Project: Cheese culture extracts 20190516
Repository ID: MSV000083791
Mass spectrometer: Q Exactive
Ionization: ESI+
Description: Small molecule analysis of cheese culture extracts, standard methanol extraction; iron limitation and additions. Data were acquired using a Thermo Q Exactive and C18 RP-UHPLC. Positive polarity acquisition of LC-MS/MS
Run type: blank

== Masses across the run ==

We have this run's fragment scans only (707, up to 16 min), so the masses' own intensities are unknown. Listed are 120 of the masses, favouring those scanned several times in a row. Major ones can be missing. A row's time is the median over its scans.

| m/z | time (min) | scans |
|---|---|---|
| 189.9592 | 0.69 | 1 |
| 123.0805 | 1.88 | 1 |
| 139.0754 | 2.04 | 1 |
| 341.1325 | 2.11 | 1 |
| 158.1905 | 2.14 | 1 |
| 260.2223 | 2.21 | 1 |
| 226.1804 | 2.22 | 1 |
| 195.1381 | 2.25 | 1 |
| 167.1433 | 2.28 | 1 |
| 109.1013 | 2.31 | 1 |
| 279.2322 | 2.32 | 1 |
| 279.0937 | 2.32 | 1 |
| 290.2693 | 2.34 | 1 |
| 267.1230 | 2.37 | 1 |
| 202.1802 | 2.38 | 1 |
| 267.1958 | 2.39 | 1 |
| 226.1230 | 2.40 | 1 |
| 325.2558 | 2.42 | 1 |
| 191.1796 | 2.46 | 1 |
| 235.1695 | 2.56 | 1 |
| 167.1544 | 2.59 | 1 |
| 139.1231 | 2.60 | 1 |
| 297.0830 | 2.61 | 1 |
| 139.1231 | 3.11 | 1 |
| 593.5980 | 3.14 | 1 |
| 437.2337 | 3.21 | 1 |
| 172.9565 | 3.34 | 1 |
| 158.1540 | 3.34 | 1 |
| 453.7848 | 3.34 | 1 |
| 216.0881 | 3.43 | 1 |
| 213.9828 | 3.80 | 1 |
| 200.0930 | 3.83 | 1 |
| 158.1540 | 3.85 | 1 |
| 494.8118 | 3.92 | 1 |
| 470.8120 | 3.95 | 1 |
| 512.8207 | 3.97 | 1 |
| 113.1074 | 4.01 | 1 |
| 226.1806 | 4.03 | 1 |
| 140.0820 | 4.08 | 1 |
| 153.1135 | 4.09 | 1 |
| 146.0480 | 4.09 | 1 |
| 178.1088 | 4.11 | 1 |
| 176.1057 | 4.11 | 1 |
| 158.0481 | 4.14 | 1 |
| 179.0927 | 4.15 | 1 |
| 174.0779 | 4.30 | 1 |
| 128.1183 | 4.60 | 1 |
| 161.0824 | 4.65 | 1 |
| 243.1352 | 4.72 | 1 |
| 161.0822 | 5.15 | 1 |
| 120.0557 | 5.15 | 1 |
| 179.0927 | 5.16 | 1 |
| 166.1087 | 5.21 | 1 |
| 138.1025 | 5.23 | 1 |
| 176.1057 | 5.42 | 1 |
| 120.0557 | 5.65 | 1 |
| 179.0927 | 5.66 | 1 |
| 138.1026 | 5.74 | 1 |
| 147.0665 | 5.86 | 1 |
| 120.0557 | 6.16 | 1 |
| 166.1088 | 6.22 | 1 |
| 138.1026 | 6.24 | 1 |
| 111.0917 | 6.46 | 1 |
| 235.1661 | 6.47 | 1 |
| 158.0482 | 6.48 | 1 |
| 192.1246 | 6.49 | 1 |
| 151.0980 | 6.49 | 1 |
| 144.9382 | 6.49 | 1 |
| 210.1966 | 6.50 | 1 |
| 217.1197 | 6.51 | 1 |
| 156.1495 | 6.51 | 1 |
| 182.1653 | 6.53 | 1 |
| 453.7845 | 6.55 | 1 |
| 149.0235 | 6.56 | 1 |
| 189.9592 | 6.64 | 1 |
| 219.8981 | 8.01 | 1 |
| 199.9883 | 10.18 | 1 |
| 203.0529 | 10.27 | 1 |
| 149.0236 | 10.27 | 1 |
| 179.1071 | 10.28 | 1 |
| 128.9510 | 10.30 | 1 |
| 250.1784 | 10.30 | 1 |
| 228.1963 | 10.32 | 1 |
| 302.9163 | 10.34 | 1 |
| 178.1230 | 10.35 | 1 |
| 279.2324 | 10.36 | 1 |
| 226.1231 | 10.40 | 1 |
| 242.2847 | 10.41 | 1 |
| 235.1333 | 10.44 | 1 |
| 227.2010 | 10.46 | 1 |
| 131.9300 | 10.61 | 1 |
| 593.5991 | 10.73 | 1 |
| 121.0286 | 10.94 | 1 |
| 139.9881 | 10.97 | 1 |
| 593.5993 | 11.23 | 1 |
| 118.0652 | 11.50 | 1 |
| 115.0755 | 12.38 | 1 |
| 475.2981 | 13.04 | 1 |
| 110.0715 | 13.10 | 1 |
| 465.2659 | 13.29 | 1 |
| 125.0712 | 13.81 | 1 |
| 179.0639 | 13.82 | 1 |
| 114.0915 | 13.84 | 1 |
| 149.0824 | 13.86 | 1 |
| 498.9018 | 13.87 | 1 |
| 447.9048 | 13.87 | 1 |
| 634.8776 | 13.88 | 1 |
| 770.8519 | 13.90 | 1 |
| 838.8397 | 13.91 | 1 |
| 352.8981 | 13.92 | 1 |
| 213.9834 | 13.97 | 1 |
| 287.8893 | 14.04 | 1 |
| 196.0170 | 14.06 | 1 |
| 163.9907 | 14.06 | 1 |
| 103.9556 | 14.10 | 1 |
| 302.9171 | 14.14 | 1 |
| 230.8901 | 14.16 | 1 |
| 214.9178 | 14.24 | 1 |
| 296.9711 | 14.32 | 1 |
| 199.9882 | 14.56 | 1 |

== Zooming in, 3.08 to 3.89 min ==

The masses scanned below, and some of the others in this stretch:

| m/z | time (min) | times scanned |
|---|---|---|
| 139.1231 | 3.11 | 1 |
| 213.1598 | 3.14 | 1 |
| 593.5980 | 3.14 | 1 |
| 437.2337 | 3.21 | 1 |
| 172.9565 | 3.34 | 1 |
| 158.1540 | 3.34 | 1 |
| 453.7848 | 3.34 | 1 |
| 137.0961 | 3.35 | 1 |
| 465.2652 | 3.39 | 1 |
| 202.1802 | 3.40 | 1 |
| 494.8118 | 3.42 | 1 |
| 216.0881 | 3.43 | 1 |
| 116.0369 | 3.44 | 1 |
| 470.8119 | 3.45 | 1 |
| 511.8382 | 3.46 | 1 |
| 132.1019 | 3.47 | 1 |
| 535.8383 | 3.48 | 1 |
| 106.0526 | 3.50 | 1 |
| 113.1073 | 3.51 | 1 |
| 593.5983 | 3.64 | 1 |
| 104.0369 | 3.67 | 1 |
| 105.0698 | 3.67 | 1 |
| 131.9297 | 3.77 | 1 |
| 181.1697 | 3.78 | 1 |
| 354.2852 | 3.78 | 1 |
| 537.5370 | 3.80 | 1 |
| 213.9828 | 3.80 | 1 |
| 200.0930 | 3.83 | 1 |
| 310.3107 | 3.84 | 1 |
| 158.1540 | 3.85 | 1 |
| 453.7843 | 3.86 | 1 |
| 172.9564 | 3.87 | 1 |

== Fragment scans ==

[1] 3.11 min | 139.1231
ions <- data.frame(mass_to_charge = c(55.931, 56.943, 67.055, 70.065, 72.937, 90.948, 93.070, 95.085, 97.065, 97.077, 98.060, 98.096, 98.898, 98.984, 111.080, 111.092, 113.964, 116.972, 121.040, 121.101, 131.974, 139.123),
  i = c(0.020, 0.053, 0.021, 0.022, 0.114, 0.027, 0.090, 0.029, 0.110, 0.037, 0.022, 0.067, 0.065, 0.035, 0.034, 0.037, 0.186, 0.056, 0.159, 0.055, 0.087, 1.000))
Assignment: Tentative composition C8H15N2+. This spectrum alone may not be enough to confirm it.

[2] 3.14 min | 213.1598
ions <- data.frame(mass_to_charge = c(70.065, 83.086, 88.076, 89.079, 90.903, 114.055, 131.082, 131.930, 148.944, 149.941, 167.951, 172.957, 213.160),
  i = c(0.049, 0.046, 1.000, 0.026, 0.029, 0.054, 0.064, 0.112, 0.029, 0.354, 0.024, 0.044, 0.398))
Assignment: [M+H]+ of C11H20N2O2; a weak lead is N-cyclohexylmorpholine-4-carboxamide, O=C(NC1CCCCC1)N1CCOCC1 or something close to it.
Assigned peaks: 213.160 = C11H21N2O2+ (precursor) | 131.082 = C5H11N2O2+ (loss of C6H10) | 114.055 = C5H8NO2+ (loss of C6H13N) | 88.076 = C4H10NO+ (loss of C7H11NO) | 83.086 = C6H11+ (loss of C5H10N2O2) | 70.065 = C4H8N+ (loss of C7H13NO2)
Chance of each structure for C11H20N2O2 [M+H]+: N-cyclohexylmorpholine-4-carboxamide, O=C(NC1CCCCC1)N1CCOCC1, p=39% | other, p=61%

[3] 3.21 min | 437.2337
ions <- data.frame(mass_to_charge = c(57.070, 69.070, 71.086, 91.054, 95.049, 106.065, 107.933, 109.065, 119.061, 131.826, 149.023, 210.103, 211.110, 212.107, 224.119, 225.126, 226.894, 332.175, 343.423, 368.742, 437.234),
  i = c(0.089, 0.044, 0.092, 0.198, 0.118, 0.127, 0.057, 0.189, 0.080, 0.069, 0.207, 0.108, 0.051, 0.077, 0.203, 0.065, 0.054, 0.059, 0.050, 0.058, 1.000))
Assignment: Tentative composition C28H29N4O+.
Assigned peaks: 437.234 = C28H29N4O+ (precursor) | 332.175 = C21H22N3O+ (loss of C7H7N) | 225.126 = C14H15N3+• | 224.119 = C14H14N3+ | 212.107 = C14H14NO+ | 211.110 = C13H13N3+• | 210.103 = C13H12N3+ | 119.061 = C7H7N2+ | 109.065 = C7H9O+ | 106.065 = C7H8N+ | 95.049 = C6H7O+ | 91.054 = C7H7+ | 71.086 = C5H11+ | 69.070 = C5H9+ | 57.070 = C4H9+

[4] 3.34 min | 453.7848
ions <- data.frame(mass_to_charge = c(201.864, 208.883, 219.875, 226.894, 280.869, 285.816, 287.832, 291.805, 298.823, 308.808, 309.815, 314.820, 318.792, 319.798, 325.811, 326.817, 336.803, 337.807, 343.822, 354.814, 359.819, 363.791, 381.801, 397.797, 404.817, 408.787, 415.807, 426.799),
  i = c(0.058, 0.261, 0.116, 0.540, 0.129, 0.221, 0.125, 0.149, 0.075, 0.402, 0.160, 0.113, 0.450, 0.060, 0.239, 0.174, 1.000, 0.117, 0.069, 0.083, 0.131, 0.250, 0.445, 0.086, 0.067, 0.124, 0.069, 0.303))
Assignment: Likely inorganic or metal-containing ion.

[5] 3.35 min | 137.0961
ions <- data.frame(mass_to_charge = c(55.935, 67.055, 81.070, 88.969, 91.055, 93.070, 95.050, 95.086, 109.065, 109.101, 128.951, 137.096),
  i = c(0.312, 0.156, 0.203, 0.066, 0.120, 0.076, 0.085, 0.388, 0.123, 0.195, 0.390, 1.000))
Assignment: The ion is C9H13O+.
Assigned peaks: 137.096 = C9H13O+ (precursor) | 109.101 = C8H13+ (loss of CO) | 109.065 = C7H9O+ (loss of C2H4) | 95.086 = C7H11+ (loss of C2H2O) | 95.050 = C6H7O+ (loss of C3H6) | 93.070 = C7H9+ (loss of C2H4O) | 91.055 = C7H7+ (loss of C2H6O) | 81.070 = C6H9+ (loss of C3H4O) | 67.055 = C5H7+ (loss of C4H6O)

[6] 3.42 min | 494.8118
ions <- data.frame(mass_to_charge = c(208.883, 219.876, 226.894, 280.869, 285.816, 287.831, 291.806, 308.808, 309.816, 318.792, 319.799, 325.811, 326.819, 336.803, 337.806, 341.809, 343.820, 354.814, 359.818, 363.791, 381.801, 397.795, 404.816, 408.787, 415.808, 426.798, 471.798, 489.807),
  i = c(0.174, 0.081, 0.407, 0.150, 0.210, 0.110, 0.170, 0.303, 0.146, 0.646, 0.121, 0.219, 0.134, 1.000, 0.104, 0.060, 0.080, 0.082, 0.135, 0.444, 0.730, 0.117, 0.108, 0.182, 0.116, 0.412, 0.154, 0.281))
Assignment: Likely inorganic or metal-containing ion.

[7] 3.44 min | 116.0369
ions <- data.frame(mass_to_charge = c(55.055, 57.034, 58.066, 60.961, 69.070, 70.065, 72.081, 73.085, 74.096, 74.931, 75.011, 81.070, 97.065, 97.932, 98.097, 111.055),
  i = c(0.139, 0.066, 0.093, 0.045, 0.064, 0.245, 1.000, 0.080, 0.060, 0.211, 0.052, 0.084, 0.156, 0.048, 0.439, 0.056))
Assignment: By mass alone: 57.034 C3H5O+.

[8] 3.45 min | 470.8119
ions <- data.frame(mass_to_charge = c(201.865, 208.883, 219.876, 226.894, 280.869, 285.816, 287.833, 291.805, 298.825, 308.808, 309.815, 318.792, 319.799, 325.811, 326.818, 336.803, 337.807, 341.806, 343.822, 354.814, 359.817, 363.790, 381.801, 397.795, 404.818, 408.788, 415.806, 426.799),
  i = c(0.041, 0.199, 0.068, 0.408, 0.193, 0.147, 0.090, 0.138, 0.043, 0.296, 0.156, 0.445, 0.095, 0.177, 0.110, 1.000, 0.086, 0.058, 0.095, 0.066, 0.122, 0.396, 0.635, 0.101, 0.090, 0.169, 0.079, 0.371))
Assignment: Likely inorganic or metal-containing ion.

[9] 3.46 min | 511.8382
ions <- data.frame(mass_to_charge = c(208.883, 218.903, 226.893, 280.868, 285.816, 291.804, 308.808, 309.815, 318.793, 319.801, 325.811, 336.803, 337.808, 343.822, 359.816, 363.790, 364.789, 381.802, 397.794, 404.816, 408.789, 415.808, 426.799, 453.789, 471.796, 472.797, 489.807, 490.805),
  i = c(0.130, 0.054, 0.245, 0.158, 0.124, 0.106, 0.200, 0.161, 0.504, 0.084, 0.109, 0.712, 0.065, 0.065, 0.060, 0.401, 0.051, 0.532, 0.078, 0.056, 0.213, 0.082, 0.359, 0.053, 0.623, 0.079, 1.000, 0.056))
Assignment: Likely inorganic or metal-containing ion.

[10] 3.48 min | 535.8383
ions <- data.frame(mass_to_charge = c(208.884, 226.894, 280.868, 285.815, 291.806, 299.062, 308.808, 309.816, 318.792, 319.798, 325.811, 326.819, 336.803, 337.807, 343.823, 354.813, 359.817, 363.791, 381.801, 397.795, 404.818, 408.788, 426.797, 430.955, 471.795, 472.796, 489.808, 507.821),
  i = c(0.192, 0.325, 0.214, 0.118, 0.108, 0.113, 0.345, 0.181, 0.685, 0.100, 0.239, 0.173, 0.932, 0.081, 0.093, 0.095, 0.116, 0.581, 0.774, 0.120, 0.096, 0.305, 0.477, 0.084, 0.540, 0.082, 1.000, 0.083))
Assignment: Likely inorganic or metal-containing ion.

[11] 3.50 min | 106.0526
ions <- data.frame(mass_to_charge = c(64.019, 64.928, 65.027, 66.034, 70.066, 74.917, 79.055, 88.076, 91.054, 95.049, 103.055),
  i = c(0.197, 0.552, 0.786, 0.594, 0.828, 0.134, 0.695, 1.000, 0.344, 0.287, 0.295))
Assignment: By mass alone: 66.034 C4H4N+, 64.019 C4H2N+.

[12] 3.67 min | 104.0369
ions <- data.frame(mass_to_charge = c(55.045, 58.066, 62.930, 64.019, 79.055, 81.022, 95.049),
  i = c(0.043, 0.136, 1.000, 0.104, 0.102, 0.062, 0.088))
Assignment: By mass alone: 64.019 C4H2N+.

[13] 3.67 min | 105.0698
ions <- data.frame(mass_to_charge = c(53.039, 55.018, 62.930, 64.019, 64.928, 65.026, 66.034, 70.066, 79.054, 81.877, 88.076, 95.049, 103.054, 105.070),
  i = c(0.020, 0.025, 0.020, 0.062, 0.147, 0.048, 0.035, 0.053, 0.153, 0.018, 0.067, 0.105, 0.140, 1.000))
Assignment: By mass alone: 103.054 C8H7+, 79.054 C6H7+, 53.039 C4H5+.

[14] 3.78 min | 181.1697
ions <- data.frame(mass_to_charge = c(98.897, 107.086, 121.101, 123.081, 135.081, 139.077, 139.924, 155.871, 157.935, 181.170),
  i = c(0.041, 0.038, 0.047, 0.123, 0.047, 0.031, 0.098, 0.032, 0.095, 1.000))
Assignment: By mass alone: 121.101 C9H13+, 107.086 C8H11+.

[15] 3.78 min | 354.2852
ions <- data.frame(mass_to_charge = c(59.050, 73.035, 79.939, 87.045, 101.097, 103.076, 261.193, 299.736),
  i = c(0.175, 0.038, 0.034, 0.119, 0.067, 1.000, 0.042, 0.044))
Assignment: Likely formula C17H36O6 ([M+NH4]+, ion C17H40NO6+).
Assigned peaks: 103.076 = C5H11O2+ | 101.097 = C6H13O+ | 87.045 = C4H7O2+ | 59.050 = C3H7O+
Chance of each structure for C17H36O6 [M+NH4]+: CCCCOCCOCCOCOCCOCCOCCCC, p=42% | other, p=58%

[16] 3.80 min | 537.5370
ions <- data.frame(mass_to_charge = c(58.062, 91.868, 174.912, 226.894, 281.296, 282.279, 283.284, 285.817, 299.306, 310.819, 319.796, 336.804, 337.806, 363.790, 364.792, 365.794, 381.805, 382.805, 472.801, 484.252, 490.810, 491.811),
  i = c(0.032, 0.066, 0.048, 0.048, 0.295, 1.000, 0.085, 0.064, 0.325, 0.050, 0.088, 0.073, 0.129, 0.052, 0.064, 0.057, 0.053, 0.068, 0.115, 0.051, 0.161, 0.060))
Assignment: Likely formula C34H68N2O2 ([M+H]+, ion C34H69N2O2+). Likely class: Fatty Acyls.
Assigned peaks: 299.306 = C18H39N2O+ | 282.279 = C18H36NO+ | 281.296 = C18H37N2+
Chance of each structure for C34H68N2O2 [M+H]+: N-[2-(hexadecanoylamino)ethyl]hexadecanamide, CCCCCCCCCCCCCCCC(=O)NCCNC(=O)CCCCCCCCCCCCCCC, p=46% | 2-hexyl-N-[2-(2-hexyldecanoylamino)ethyl]decanamide, CCCCCCCCC(CCCCCC)C(=O)NCCNC(=O)C(CCCCCC)CCCCCCCC, p=9% | other, p=45%

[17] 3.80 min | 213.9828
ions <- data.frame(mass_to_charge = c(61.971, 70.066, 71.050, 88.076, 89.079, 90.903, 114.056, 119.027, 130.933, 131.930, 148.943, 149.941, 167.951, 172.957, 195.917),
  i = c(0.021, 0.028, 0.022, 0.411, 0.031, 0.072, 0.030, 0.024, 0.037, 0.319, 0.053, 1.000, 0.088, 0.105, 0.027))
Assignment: Likely inorganic or metal-containing ion.

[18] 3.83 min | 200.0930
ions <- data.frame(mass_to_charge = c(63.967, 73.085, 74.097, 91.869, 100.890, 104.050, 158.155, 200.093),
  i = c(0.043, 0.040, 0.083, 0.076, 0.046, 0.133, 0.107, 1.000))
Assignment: Tentative composition C10H10N5+. Another ion of the same compound would help confirm this.

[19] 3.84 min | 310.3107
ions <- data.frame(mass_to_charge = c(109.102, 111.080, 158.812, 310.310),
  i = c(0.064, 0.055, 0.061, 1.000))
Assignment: The ion is C20H40NO+.
Assigned peaks: 310.310 = C20H40NO+ (precursor) | 111.080 = C7H11O+ (loss of C13H29N) | 109.102 = C8H13+

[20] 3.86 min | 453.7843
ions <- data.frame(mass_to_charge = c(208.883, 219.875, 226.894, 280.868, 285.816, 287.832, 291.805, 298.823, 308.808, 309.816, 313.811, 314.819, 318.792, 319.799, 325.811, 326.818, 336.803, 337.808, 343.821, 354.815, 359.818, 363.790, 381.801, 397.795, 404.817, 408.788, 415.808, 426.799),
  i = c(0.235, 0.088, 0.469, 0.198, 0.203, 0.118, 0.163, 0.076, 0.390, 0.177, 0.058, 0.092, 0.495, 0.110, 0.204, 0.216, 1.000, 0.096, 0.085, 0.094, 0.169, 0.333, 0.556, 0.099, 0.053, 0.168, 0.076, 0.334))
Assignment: Likely inorganic or metal-containing ion.

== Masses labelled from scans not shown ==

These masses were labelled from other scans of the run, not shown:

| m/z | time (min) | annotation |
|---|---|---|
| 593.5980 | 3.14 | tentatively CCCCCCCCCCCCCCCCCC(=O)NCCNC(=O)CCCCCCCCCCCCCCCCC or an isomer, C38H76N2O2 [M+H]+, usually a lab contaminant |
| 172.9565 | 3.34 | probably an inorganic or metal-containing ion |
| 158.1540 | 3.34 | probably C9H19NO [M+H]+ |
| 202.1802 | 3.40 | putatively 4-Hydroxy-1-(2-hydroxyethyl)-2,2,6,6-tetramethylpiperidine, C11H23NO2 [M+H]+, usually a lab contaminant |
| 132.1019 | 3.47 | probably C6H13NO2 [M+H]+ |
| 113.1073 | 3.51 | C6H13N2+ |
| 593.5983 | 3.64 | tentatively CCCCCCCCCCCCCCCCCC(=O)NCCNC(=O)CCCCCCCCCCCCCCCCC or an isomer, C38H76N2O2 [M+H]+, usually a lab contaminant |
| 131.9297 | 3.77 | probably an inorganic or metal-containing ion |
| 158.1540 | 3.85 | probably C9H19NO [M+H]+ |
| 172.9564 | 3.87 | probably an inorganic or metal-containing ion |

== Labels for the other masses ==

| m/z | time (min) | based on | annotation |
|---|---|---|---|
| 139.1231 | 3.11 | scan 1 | tentatively C8H15N2+ |
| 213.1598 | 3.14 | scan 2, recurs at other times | tentatively N-cyclohexylmorpholine-4-carboxamide or an isomer, C11H20N2O2 [M+H]+, usually a lab contaminant (perhaps background, or a peak's tail) |
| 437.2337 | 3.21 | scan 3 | tentatively C28H29N4O+ |
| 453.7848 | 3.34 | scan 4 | probably an inorganic or metal-containing ion |
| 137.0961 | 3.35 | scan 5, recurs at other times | C9H13O+ (perhaps background, or a peak's tail) |
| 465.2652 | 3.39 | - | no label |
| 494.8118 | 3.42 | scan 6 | probably an inorganic or metal-containing ion |
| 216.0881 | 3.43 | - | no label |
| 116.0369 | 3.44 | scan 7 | no label |
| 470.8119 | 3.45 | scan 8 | probably an inorganic or metal-containing ion |
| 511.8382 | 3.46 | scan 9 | probably an inorganic or metal-containing ion |
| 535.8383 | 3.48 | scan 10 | probably an inorganic or metal-containing ion |
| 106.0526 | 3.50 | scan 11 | no label |
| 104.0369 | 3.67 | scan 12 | no label |
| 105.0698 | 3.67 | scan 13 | no label |
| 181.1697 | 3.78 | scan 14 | no label |
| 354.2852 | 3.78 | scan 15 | probably C17H36O6 [M+NH4]+ |
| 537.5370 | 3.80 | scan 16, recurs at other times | probably C34H68N2O2 [M+H]+ (perhaps background, or a peak's tail) |
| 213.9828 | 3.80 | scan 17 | probably an inorganic or metal-containing ion |
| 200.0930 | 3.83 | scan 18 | tentatively C10H10N5+ |
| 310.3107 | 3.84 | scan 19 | C20H40NO+ |
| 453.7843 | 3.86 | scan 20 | probably an inorganic or metal-containing ion |